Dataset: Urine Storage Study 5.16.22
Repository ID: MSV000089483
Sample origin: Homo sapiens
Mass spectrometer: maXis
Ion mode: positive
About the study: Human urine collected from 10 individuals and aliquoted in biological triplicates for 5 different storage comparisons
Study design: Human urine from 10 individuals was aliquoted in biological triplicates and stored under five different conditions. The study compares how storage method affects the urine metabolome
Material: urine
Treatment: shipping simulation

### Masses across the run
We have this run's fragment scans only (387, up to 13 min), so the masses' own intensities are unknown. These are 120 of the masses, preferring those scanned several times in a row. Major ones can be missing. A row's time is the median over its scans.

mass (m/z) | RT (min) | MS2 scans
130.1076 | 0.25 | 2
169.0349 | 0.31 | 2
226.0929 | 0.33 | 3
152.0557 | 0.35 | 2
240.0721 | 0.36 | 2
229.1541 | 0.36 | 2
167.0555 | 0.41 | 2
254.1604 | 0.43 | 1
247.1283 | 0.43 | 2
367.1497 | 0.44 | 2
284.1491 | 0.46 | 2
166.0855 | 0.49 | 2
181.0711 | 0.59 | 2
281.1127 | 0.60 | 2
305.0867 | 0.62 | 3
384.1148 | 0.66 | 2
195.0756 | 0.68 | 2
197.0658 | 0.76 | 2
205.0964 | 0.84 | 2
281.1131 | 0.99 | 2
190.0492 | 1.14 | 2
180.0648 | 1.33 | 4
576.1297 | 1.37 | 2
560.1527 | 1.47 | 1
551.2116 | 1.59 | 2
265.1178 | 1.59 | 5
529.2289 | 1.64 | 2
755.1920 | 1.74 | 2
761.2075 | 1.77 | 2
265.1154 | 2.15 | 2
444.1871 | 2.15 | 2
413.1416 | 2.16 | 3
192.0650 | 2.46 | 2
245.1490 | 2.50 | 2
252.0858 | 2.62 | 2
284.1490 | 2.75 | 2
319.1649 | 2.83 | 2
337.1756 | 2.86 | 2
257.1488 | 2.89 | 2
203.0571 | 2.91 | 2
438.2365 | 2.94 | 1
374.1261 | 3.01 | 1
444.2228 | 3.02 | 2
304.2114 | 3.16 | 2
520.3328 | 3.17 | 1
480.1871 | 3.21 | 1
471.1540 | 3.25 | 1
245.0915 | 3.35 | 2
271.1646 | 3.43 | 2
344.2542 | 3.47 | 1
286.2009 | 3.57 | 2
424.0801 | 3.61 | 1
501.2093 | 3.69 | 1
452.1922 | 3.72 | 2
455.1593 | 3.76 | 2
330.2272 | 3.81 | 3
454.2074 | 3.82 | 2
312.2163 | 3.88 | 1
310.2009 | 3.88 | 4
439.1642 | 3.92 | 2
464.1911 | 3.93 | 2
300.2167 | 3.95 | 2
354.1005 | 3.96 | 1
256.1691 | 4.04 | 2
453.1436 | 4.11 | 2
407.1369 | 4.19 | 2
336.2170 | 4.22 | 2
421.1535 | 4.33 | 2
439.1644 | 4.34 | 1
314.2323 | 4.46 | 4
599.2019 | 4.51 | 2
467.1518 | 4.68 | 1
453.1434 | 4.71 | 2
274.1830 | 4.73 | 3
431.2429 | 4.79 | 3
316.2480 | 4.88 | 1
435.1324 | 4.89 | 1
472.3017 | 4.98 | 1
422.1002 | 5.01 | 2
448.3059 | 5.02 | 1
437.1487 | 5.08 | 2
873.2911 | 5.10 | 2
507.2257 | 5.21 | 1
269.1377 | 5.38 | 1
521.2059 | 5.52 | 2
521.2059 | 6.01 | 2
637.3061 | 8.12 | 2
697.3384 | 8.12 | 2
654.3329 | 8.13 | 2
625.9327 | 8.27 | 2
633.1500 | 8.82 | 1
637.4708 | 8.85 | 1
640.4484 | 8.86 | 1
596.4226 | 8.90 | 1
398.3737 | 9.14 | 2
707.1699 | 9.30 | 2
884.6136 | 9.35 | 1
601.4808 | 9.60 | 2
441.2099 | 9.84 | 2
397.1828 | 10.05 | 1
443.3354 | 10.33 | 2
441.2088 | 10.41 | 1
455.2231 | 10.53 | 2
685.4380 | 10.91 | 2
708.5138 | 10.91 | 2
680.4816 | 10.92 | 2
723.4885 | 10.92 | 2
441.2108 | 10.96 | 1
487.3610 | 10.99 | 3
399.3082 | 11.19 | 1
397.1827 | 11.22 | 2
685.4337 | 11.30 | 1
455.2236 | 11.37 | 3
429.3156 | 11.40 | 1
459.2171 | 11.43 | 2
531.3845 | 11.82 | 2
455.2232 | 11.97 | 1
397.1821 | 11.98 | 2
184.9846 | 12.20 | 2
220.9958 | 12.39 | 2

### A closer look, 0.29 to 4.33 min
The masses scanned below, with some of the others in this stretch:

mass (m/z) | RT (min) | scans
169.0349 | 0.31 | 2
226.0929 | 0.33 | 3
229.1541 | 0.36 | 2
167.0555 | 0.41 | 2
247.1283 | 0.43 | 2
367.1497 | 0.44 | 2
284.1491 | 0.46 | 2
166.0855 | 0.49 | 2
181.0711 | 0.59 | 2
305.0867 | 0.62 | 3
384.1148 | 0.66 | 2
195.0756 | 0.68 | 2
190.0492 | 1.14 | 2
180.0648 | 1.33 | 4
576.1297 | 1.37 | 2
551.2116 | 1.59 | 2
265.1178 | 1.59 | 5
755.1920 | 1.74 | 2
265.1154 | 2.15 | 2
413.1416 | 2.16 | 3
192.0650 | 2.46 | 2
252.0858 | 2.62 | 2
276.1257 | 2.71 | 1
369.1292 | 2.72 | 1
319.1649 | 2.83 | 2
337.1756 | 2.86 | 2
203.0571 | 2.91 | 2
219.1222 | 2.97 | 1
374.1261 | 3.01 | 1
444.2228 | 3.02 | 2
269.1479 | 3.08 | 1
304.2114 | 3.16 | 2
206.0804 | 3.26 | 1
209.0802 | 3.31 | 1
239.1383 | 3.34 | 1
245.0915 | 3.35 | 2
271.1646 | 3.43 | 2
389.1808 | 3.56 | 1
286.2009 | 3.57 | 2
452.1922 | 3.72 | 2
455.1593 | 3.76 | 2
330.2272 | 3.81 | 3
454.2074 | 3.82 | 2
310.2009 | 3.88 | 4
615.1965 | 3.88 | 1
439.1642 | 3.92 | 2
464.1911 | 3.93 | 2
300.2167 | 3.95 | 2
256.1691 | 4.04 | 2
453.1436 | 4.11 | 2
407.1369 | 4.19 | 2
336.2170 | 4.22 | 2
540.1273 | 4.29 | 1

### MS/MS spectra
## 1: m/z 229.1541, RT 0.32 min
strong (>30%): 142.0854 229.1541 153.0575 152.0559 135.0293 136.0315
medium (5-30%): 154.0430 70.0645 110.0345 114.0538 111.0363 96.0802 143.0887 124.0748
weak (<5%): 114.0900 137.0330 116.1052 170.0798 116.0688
The ion is C11H21N2O3+. A better scan would help confirm this. Some main peaks are unassigned, so the spectrum may be mixed.

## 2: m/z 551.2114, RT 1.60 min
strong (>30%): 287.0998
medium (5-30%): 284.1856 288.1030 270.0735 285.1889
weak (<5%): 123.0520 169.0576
The ion is C26H32N4NaO8+. Estimated probability 0.99. Likely class: Carboxylic acids and derivatives.

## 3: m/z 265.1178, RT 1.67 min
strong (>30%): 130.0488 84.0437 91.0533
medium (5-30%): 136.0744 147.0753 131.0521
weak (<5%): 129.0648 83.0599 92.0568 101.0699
Level 2: Phenylacetylglutamine | C13H16N2O4 | [M+H]+ | C(C(=O)NC(CCC(N)=O)C(=O)O)c1ccccc1.
Peak formulas, by exact mass: 83.0599 = C4H7N2+; 84.0437 = C4H6NO+; 91.0533 = C7H7+ benzyl/tropylium; 101.0699 = C4H9N2O+; 129.0648 = C5H9N2O2+; 130.0488 = C5H8NO3+ (piece *C(CCC(N)=O)C(=O)O); 136.0744 = C8H10NO+ (piece *NC(=O)Cc1ccccc1); 147.0753 = C5H11N2O3+ (piece *NC(CCC(N)=O)C(=O)O)

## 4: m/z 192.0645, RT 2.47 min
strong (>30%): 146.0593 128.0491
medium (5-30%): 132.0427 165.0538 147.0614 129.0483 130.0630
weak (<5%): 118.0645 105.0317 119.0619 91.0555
Putatively (2-oxo-2,3-dihydro-1H-indol-3-yl)acetic acid (C10H9NO3, [M+H]+): OC(=O)CC1C(O)=Nc2ccccc21 Alternative with the same formula: 2-oxo-1,2,3,4-tetrahydroquinoline-4-carboxylic acid (O=C1CC(C(=O)O)c2ccccc2N1).
Peak formulas, by exact mass: 118.0645 = C8H8N+ (loss of C2H2O3); 128.0491 = C9H6N+ (loss of CH2O2 + H2O); 132.0427 = C8H6NO+ (loss of C2H4O2); 146.0593 = C9H8NO+ (loss of CH2O2)

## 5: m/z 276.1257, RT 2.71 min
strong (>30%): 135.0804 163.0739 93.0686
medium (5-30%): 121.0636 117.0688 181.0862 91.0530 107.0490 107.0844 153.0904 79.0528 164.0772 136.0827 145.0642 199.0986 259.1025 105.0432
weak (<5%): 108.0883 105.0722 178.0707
C12H22NO4S+; most likely C12H18O4S as [M+NH4]+. No structure assigned. Estimated probability 0.91.
Peak formulas, by exact mass: 79.0528 = C6H7+; 91.0530 = C7H7+; 93.0686 = C7H9+; 105.0722 = C5H13S+; 107.0490 = C7H7O+; 107.0844 = C8H11+; 117.0688 = C9H9+; 121.0636 = C8H9O+; 135.0804 = C9H11O+; 145.0642 = C10H9O+; 153.0904 = C9H13O2+; 163.0739 = C10H11O2+

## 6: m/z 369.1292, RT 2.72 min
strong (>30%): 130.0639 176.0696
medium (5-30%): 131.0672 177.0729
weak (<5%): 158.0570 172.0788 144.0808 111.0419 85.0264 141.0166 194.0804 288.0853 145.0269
C16H21N2O8+; most likely C16H17NO8 as [M+NH4]+. No structure assigned. Estimated probability 0.99.
Peak formulas, by exact mass: 130.0639 = C9H8N+; 176.0696 = C10H10NO2+
Chance of each structure for C16H17NO8 [M+NH4]+: O=C(O)Cc1cn(C2OC(C(=O)O)C(O)C(O)C2O)c2ccccc12 (in silico): 0.13; Indolylacetylglucuronide, O=C(Cc1c[nH]c2ccccc12)OC1OC(C(=O)O)C(O)C(O)C1O: 0.05; something else: 0.82

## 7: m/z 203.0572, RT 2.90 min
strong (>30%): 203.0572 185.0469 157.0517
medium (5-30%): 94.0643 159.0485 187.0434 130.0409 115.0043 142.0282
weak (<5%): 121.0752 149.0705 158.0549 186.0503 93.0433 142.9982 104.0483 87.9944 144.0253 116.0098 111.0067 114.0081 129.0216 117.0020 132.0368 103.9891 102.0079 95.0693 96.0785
C8H12ClN2O2+; most likely C8H11ClN2O2 as [M+H]+. No structure assigned. Estimated probability 0.96. Likely class: Azoles.
Peak formulas, by exact mass: 87.9944 = C3H3ClN+; 93.0433 = C5H5N2+; 94.0643 = C6H8N+; 104.0483 = C7H6N+; 115.0043 = C4H4ClN2+ (loss of C4H8O2); 121.0752 = C7H9N2+ (loss of CH3ClO2); 130.0409 = C6H9ClN+ (loss of C2H3NO2); 142.0282 = C6H7ClN2+•; 149.0705 = C8H9N2O+; 157.0517 = C7H10ClN2+ (loss of CH2O2); 185.0469 = C8H10ClN2O+ (loss of H2O); 203.0572 = C8H12ClN2O2+ precursor
Chance of each structure for C8H11ClN2O2 [M+H]+: 2-butyl-5-chloro-1H-imidazole-4-carboxylic acid, CCCCc1nc(C(=O)O)c(Cl)[nH]1: 0.41; something else: 0.59

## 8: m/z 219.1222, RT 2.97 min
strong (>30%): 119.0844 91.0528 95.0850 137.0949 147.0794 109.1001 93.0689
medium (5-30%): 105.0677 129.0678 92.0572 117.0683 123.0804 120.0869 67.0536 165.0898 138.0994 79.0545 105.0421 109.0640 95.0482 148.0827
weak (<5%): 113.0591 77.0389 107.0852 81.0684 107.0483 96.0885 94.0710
C10H19O5+; most likely C10H18O5 as [M+H]+. No structure assigned. Estimated probability 0.99.
Peak formulas, by exact mass: 67.0536 = C5H7+; 77.0389 = C6H5+; 79.0545 = C6H7+; 81.0684 = C6H9+; 91.0528 = C7H7+; 93.0689 = C7H9+; 95.0482 = C6H7O+; 95.0850 = C7H11+; 107.0483 = C7H7O+; 107.0852 = C8H11+; 109.0640 = C7H9O+; 109.1001 = C8H13+; 113.0591 = C6H9O2+; 117.0683 = C9H9+; 119.0844 = C9H11+; 123.0804 = C8H11O+; 137.0949 = C9H13O+; 147.0794 = C10H11O+; 165.0898 = C10H13O2+ (loss of 3 H2O)
Chance of each structure for C10H18O5 [M+H]+: 5-Hydroxysebacate, O=C(O)CCCCC(O)CCCC(=O)O: 0.07; Hydroxysebacic acid, O=C(O)CCCCCCC(O)CC(=O)O: 0.04; something else: 0.89

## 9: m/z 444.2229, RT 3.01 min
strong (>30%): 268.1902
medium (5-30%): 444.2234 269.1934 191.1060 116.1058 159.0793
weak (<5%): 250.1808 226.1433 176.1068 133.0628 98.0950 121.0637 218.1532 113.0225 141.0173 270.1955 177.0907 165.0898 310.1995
C21H34NO9+; most likely C21H33NO9 as [M+H]+. No structure assigned. Estimated probability 0.99.
Peak formulas, by exact mass: 116.1058 = C6H14NO+; 159.0793 = C11H11O+; 191.1060 = C12H15O2+; 226.1433 = C12H20NO3+; 268.1902 = C15H26NO3+; 444.2234 = C21H34NO9+ precursor
Chance of each structure for C21H33NO9 [M+H]+: COCCc1ccc(OCC(CNC(C)C)OC2OC(C(=O)O)C(O)C(O)C2O)cc1 (in silico): 0.22; something else: 0.78

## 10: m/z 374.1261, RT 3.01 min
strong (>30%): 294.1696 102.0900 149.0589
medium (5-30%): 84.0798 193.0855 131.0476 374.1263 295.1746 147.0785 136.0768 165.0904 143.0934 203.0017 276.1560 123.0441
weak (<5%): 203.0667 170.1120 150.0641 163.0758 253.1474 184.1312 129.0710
C16H24NO7S+; most likely C16H23NO7S as [M+H]+. No structure assigned. Estimated probability 0.92.
Peak formulas, by exact mass: 84.0798 = C5H10N+; 102.0900 = C5H12NO+; 123.0441 = C7H7O2+; 131.0476 = C9H7O+; 147.0785 = C10H11O+; 149.0589 = C9H9O2+; 165.0904 = C10H13O2+; 193.0855 = C11H13O3+; 276.1560 = C16H22NO3+ (loss of H2O4S); 294.1696 = C16H24NO4+ (loss of SO3); 374.1263 = C16H24NO7S+ precursor
Chance of each structure for C16H23NO7S [M+H]+: O=C(CCCCc1ccc(O)c(OS(=O)(=O)O)c1)N1CCC(O)CC1: 0.46; O=C(CCCCc1ccc(O)c(OS(=O)(=O)O)c1)N1CCCC(O)C1 (in silico): 0.03; something else: 0.51

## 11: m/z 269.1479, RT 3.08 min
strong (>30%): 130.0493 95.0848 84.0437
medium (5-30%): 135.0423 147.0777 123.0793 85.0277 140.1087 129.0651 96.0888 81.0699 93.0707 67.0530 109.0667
Level 3: related to the [M+H]+ ion of a known compound, CCCC=CC(=O)NC(CCC(N)=O)C(=O)O, with +C2H2 (+26.0157 Da). Formula C13H20N2O4, [M+H]+. Suggests C2H2 more (two carbons and a double bond). Treat the relationship as a lead only.
Peak formulas, by exact mass: 84.0437 = C4H6NO+; 85.0277 = C4H5O2+; 95.0848 = C7H11+; 123.0793 = C8H11O+; 129.0651 = C5H9N2O2+; 130.0493 = C5H8NO3+

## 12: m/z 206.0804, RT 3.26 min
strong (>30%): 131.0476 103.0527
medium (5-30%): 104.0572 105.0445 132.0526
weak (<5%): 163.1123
The ion is C11H12NO3+. Estimated probability 0.92. Likely class: Cinnamic acids and derivatives.
Peak formulas, by exact mass: 103.0527 = C8H7+; 131.0476 = C9H7O+ (loss of C2H5NO2)

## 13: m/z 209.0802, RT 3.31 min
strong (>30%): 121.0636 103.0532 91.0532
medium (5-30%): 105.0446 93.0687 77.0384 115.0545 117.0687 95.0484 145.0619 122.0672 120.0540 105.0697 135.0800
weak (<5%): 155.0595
C11H13O4+; most likely C11H12O4 as [M+H]+. No structure assigned. Estimated probability 0.97.
Peak formulas, by exact mass: 77.0384 = C6H5+; 91.0532 = C7H7+; 93.0687 = C7H9+; 95.0484 = C6H7O+; 103.0532 = C8H7+; 105.0697 = C8H9+; 115.0545 = C9H7+ (loss of C2H6O4); 117.0687 = C9H9+ (loss of C2H4O4); 121.0636 = C8H9O+ (loss of C3H4O3); 135.0800 = C9H11O+ (loss of C2H2O3)

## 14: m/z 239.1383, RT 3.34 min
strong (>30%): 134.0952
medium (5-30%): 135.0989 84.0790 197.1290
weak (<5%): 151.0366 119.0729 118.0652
C12H19N2O3+; most likely C12H18N2O3 as [M+H]+. No structure assigned. Estimated probability 0.97. Likely class: Carboxylic acids and derivatives.
Peak formulas, by exact mass: 134.0952 = C9H12N+
Chance of each structure for C12H18N2O3 [M+H]+: CC(=O)NC(CCCCn1cccc1)C(=O)O (in silico): 0.21; something else: 0.79

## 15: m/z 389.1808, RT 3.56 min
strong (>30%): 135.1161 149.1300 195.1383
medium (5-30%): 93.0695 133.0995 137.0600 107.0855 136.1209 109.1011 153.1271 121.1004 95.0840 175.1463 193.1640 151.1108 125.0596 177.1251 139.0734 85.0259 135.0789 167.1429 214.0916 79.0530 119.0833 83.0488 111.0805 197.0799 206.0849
C18H29O9+; most likely C18H28O9 as [M+H]+. No structure assigned. Estimated probability 0.91.
Peak formulas, by exact mass: 79.0530 = C6H7+; 83.0488 = C5H7O+; 93.0695 = C7H9+; 95.0840 = C7H11+; 107.0855 = C8H11+; 109.1011 = C8H13+; 111.0805 = C7H11O+; 121.1004 = C9H13+; 125.0596 = C7H9O2+; 133.0995 = C10H13+; 135.0789 = C9H11O+; 135.1161 = C10H15+; 139.0734 = C8H11O2+; 151.1108 = C10H15O+; 153.1271 = C10H17O+; 167.1429 = C11H19O+; 175.1463 = C13H19+; 177.1251 = C12H17O+; 197.0799 = C10H13O4+

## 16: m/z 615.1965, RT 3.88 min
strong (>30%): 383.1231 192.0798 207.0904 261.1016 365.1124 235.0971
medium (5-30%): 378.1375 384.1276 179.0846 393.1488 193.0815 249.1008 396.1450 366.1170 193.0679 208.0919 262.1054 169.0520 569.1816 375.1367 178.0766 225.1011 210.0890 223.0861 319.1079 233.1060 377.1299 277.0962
C28H32ClN6O8+; most likely C28H31ClN6O8 as [M+H]+. No structure assigned. Estimated probability 0.99.
Peak formulas, by exact mass: 169.0520 = C8H10ClN2+; 178.0766 = C14H10+•; 179.0846 = C14H11+; 192.0798 = C14H10N+; 207.0904 = C14H11N2+; 396.1450 = C22H23ClN3O2+

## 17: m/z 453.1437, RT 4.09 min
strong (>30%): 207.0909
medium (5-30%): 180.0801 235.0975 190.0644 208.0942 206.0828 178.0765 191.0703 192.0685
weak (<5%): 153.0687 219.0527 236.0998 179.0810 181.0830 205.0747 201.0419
The ion is C22H22ClN6O3+. Estimated probability 0.93.
Peak formulas, by exact mass: 153.0687 = C12H9+; 180.0801 = C13H10N+; 190.0644 = C14H8N+

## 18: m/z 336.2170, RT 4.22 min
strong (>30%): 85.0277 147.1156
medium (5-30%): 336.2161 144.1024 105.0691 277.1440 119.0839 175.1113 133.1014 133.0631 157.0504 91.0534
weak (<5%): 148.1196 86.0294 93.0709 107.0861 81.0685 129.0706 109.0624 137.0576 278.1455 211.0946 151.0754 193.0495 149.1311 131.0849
The ion is C19H30NO4+. Estimated probability 1.00. Likely class: Fatty Acyls.
Peak formulas, by exact mass: 85.0277 = C4H5O2+; 91.0534 = C7H7+; 105.0691 = C8H9+; 119.0839 = C9H11+; 133.0631 = C9H9O+; 147.1156 = C11H15+; 175.1113 = C12H15O+; 336.2161 = C19H30NO4+ precursor

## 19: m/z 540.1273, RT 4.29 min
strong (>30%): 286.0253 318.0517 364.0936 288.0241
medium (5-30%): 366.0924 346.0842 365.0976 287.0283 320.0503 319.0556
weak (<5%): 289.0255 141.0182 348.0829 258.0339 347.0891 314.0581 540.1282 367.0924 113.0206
C24H27ClNO11+; most likely C24H26ClNO11 as [M+H]+. No structure assigned. Estimated probability 0.96. Likely class: Organooxygen compounds.
Peak formulas, by exact mass: 288.0241 = C11H11ClNO6+; 318.0517 = C16H13ClNO4+; 320.0503 = C12H15ClNO7+; 364.0936 = C18H19ClNO5+; 366.0924 = C14H21ClNO8+; 540.1282 = C24H27ClNO11+ precursor
Chance of each structure for C24H26ClNO11 [M+H]+: CCOC(=O)c1c(COC2OC(C(=O)O)C(O)C(O)C2O)nc(C)c(C(=O)OC)c1-c1ccccc1Cl (in silico): 0.17; something else: 0.83

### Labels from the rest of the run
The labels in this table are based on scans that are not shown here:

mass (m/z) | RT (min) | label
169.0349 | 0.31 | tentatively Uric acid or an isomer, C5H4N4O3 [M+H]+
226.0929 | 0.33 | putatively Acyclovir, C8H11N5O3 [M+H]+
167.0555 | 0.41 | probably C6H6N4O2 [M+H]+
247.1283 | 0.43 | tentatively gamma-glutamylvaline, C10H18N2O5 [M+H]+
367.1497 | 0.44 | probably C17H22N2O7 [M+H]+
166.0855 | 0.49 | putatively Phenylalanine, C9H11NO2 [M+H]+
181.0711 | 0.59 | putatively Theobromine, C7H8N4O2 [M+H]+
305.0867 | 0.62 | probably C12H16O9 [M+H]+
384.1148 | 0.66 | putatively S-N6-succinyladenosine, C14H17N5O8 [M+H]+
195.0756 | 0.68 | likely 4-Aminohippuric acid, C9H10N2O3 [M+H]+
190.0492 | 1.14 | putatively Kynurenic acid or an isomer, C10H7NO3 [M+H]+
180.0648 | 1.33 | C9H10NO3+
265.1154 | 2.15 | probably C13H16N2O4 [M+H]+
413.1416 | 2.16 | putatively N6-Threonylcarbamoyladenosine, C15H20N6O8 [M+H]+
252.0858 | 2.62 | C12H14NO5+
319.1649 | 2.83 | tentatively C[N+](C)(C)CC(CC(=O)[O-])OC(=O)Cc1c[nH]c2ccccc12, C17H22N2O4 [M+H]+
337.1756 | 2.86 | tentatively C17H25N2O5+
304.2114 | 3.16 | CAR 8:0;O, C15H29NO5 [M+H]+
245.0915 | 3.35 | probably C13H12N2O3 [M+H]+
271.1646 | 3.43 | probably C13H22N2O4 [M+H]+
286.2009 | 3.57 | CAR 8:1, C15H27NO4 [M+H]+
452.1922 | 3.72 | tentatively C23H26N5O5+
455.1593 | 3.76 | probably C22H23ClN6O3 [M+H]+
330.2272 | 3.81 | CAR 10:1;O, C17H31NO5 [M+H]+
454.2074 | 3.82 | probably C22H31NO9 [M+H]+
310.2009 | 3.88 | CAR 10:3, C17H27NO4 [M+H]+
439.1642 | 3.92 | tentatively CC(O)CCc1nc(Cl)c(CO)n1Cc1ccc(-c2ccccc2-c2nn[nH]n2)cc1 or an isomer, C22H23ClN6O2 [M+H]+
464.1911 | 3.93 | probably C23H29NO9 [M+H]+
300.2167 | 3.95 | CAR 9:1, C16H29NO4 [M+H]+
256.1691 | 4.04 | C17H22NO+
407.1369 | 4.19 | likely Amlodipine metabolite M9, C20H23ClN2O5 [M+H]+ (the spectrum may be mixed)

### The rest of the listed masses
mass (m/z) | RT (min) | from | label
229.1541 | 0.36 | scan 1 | probably C11H21N2O3+ (the spectrum may be mixed)
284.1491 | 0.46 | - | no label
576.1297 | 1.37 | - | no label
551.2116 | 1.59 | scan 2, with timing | probably [2M+Na]+ of the molecule that gives 265.1178 (putatively Phenylacetylglutamine)
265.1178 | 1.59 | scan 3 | putatively Phenylacetylglutamine, C13H16N2O4 [M+H]+
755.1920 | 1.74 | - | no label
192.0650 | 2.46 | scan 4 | putatively (2-oxo-2,3-dihydro-1H-indol-3-yl)acetic acid or an isomer, C10H9NO3 [M+H]+
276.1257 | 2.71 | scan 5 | probably C12H18O4S [M+NH4]+
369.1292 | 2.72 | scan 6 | probably C16H17NO8 [M+NH4]+
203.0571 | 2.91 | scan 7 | probably C8H11ClN2O2 [M+H]+
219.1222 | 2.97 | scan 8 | probably C10H18O5 [M+H]+
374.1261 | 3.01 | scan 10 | probably C16H23NO7S [M+H]+
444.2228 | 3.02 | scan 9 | probably C21H33NO9 [M+H]+
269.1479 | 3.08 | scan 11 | probably C13H20N2O4 [M+H]+
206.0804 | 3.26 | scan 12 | C11H12NO3+
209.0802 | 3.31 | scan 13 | probably C11H12O4 [M+H]+
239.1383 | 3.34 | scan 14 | probably C12H18N2O3 [M+H]+
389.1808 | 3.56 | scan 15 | probably C18H28O9 [M+H]+
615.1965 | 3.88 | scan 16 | probably C28H31ClN6O8 [M+H]+
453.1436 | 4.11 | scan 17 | C22H22ClN6O3+
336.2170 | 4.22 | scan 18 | C19H30NO4+
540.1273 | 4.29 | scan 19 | probably C24H26ClNO11 [M+H]+

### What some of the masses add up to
- At 1.59 min, 2 masses probably come from one molecule, putatively Phenylacetylglutamine (C13H16N2O4): 265.1178 [M+H]+ and 551.2116 [2M+Na]+.